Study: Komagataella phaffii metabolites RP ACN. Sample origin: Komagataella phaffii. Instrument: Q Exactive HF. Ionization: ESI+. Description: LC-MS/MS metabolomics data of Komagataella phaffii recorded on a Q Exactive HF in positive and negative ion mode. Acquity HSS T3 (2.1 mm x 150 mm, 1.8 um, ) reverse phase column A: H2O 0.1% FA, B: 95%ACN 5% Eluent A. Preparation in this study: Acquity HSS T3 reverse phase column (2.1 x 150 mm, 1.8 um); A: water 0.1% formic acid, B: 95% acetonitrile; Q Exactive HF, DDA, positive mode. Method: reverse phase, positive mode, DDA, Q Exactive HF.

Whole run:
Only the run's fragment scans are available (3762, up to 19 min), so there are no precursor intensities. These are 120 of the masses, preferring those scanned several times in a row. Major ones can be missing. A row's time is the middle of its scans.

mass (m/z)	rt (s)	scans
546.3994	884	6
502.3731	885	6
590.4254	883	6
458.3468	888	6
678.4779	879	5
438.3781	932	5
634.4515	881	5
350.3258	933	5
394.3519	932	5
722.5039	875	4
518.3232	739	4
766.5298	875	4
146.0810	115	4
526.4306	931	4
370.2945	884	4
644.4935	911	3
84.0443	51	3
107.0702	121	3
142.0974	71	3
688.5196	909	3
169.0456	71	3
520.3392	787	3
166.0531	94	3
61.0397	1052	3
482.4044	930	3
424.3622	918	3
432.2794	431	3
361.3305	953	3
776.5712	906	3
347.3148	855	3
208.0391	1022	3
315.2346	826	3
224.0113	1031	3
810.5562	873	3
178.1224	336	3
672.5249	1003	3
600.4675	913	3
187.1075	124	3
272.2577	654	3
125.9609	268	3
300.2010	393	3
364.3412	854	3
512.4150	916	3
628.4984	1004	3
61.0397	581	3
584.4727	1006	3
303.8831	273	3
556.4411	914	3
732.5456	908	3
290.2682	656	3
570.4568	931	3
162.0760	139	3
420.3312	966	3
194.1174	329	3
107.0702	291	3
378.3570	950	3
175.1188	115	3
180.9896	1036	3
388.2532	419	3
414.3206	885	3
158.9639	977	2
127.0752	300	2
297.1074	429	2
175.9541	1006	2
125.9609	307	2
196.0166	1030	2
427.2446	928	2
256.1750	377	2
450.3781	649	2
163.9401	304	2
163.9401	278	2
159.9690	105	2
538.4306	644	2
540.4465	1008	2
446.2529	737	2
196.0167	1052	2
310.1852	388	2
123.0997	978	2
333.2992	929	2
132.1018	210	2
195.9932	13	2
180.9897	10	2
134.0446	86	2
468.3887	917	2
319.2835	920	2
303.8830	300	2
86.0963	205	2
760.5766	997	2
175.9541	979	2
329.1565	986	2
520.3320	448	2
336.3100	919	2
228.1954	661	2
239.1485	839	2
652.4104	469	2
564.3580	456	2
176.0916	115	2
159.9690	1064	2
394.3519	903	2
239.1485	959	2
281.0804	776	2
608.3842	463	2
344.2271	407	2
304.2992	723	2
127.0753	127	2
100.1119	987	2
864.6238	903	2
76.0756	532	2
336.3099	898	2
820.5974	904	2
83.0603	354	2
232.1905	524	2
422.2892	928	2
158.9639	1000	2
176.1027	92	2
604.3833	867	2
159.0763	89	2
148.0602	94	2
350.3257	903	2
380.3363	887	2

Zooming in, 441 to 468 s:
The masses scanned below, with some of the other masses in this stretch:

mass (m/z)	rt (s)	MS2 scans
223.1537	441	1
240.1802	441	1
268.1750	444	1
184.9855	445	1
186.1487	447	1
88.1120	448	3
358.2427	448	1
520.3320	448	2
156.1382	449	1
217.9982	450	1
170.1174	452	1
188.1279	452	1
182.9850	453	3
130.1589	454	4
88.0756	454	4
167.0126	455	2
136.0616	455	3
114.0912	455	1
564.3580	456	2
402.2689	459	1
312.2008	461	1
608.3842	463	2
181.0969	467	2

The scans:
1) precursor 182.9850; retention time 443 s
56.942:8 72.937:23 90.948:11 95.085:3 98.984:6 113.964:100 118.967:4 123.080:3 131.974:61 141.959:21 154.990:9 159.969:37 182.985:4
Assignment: Likely inorganic or metal-containing ion. Confidence 0.80.

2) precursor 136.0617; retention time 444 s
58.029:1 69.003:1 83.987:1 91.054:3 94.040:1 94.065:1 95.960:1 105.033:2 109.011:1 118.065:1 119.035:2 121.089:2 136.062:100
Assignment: The ion is C5H6N5+.

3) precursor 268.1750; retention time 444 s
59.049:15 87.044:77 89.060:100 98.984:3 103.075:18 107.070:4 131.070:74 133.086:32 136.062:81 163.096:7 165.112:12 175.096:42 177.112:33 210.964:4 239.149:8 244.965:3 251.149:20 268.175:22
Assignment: Likely formula C11H22O6 ([M+NH4]+, ion C11H26NO6+). Confidence 0.93.
Peak formulas, by exact mass:
- 59.049 C3H7O+
- 87.044 C4H7O2+
- 89.060 C4H9O2+
- 103.075 C5H11O2+
- 131.070 C6H11O3+
- 133.086 C6H13O3+
- 163.096 C7H15O4+
- 165.112 C7H17O4+
- 175.096 C8H15O4+
- 177.112 C8H17O4+ loss of C3H9NO2
- 239.149 C10H23O6+ loss of CH3N
- 251.149 C11H23O6+ loss of NH3
- 268.175 C11H26NO6+ precursor
Chance of each structure for C11H22O6 [M+NH4]+:
- 22% COCCOCCOCCOCCOCC=O
- 14% methyl 3-[2-[2-(2-methoxyethoxy)ethoxy]ethoxy]propanoate, COCCOCCOCCOCCC(=O)OC
- 64% none of these

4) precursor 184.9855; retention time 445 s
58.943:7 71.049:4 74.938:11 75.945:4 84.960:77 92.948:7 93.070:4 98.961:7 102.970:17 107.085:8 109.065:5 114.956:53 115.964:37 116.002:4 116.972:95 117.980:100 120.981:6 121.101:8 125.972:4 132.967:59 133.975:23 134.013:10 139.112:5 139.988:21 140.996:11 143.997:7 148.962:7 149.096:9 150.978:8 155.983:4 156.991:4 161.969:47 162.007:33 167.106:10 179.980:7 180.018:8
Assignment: Likely inorganic or metal-containing ion. Confidence 0.80.

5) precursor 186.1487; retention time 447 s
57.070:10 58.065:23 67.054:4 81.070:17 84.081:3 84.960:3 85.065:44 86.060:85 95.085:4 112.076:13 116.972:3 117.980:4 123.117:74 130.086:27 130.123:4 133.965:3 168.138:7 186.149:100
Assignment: The ion is C10H20NO2+. Confidence 1.00.
Peak formulas, by exact mass:
- 57.070 C4H9+
- 58.065 C3H8N+
- 67.054 C5H7+
- 81.070 C6H9+
- 85.065 C5H9O+
- 86.060 C4H8NO+
- 95.085 C7H11+ loss of C3H9NO2
- 112.076 C6H10NO+ loss of C4H10O
- 123.117 C9H15+ loss of CH5NO2
- 130.086 C6H12NO2+ loss of C4H8
- 130.123 C7H16NO+ loss of C3H4O
- 168.138 C10H18NO+ loss of H2O
- 186.149 C10H20NO2+ precursor

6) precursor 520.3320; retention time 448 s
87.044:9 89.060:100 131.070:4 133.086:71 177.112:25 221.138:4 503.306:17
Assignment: Neutral formula C22H46O12 ([M+NH4]+); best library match undecaethylene glycol, SMILES OCCOCCOCCOCCOCCOCCOCCOCCOCCOCCOCCO. Class: Organic oxygen compounds / Organooxygen compounds.
Peak formulas, by exact mass:
- 87.044 C4H7O2+
- 89.060 C4H9O2+
- 131.070 C6H11O3+
- 133.086 C6H13O3+
- 177.112 C8H17O4+
- 221.138 C10H21O5+
- 503.306 C22H47O12+ loss of NH3

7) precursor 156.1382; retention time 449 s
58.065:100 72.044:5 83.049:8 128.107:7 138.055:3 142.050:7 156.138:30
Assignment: [M+H]+ of C9H17NO, probably Triacetonamine, CC1(C)CC(=O)CC(C)(C)N1. Confidence 0.79.
Peak formulas, by exact mass:
- 58.065 C3H8N+ loss of C6H10O
- 72.044 C3H6NO+ loss of C6H12
- 83.049 C5H7O+ loss of C4H11N
- 128.107 C7H14NO+ loss of C2H4
- 156.138 C9H18NO+ precursor
Chance of each structure for C9H17NO [M+H]+:
- 79% Triacetonamine, CC1(C)CC(=O)CC(C)(C)N1
- 21% none of these

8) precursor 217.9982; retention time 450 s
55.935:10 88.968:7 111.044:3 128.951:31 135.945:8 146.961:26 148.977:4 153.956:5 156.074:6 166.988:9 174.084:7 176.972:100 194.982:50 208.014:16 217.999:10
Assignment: Likely inorganic or metal-containing ion. Confidence 0.80.

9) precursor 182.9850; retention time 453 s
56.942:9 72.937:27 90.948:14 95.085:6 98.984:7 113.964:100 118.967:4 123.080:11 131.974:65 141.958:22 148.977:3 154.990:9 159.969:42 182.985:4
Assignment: Likely inorganic or metal-containing ion. Confidence 0.80.

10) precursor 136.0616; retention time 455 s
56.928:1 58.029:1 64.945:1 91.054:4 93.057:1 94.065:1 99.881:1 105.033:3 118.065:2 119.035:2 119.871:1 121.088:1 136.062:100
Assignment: The ion is C5H6N5+.

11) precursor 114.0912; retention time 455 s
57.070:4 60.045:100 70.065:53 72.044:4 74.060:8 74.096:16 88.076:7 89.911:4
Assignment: The ion is C6H12NO+. Confidence 0.94.
Peak formulas, by exact mass:
- 57.070 C4H9+ loss of C2H3NO
- 60.045 C2H6NO+ loss of C4H6
- 70.065 C4H8N+ loss of C2H4O
- 72.044 C3H6NO+ loss of C3H6
- 74.060 C3H8NO+ loss of C3H4
- 88.076 C4H10NO+ loss of C2H2

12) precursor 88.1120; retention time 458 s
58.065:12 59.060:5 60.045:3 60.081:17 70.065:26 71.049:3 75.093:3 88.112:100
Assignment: Likely formula C5H13N ([M+H]+, ion C5H14N+).

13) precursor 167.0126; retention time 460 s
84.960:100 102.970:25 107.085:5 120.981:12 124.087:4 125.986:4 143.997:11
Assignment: Likely inorganic or metal-containing ion. Confidence 0.80.

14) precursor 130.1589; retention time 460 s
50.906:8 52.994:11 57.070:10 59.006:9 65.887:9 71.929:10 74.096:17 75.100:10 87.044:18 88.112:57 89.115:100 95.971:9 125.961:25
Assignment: The ion is C8H20N+. Some main peaks are unassigned, so the spectrum may be mixed.

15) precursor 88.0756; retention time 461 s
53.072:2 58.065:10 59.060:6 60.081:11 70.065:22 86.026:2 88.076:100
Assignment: Likely formula C4H9NO ([M+H]+, ion C4H10NO+). This scan alone may not settle the call. Confidence 0.89.
Peak formulas, by exact mass:
- 58.065 C3H8N+ loss of CH2O
- 60.081 C3H10N+ loss of CO
- 70.065 C4H8N+ loss of H2O
- 88.076 C4H10NO+ precursor
Chance of each structure for C4H9NO [M+H]+:
- 34% Morpholine, C1COCCN1
- 8% 1-(ethylamino)ethenol, C=C(O)NCC
- 6% 1-ethylaziridin-2-ol, CCN1CC1O
- 4% 2-(1-Aziridinyl)ethanol, OCCN1CC1
- 48% none of these

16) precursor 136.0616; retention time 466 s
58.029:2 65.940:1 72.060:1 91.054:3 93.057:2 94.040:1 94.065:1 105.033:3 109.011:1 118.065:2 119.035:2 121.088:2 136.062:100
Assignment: The ion is C5H6N5+.

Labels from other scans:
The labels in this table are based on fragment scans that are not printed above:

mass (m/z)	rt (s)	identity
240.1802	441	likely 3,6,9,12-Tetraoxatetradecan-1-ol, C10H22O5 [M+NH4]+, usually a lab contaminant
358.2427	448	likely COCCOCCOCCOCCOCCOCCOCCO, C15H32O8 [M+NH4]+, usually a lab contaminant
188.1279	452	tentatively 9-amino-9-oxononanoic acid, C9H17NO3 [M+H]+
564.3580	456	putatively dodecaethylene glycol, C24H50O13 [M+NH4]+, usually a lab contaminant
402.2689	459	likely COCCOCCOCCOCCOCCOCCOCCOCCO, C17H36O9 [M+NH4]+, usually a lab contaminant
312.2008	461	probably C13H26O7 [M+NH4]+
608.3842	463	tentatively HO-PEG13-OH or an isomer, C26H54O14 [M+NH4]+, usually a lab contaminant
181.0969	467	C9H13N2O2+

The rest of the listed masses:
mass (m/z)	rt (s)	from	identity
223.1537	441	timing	probably [M+H]+ of the molecule that gives 240.1802 (likely 3,6,9,12-Tetraoxatetradecan-1-ol), usually a lab contaminant
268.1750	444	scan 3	probably C11H22O6 [M+NH4]+
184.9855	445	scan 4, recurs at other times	probably an inorganic or metal-containing ion (perhaps background, or a peak's tail)
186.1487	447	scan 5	C10H20NO2+
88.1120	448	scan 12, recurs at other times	probably C5H13N [M+H]+ (perhaps background, or a peak's tail)
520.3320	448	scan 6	putatively undecaethylene glycol, C22H46O12 [M+NH4]+, usually a lab contaminant
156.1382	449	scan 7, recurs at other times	likely Triacetonamine, C9H17NO [M+H]+, usually a lab contaminant (perhaps background, or a peak's tail)
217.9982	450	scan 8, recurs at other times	probably an inorganic or metal-containing ion (perhaps background, or a peak's tail)
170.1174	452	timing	probably [M+H-H2O]+ of the molecule that gives 188.1279 (tentatively 9-amino-9-oxononanoic acid)
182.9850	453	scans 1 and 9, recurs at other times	probably an inorganic or metal-containing ion (perhaps background, or a peak's tail)
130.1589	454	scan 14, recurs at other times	probably C8H20N+ (the spectrum may be mixed) (perhaps background, or a peak's tail)
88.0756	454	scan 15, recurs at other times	probably C4H9NO [M+H]+ (perhaps background, or a peak's tail)
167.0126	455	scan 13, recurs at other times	probably an inorganic or metal-containing ion (perhaps background, or a peak's tail)
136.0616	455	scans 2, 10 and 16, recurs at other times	probably C5H6N5+ (perhaps background, or a peak's tail)
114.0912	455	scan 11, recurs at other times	C6H12NO+ (perhaps background, or a peak's tail)

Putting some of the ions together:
- At 441 s, 2 masses probably come from one molecule, likely 3,6,9,12-Tetraoxatetradecan-1-ol (C10H22O5), usually a lab contaminant: 240.1802 [M+NH4]+ and 223.1537 [M+H]+.
- At 452 s, 2 masses probably come from one molecule, tentatively 9-amino-9-oxononanoic acid (C9H17NO3): 188.1279 [M+H]+ and 170.1174 [M+H-H2O]+.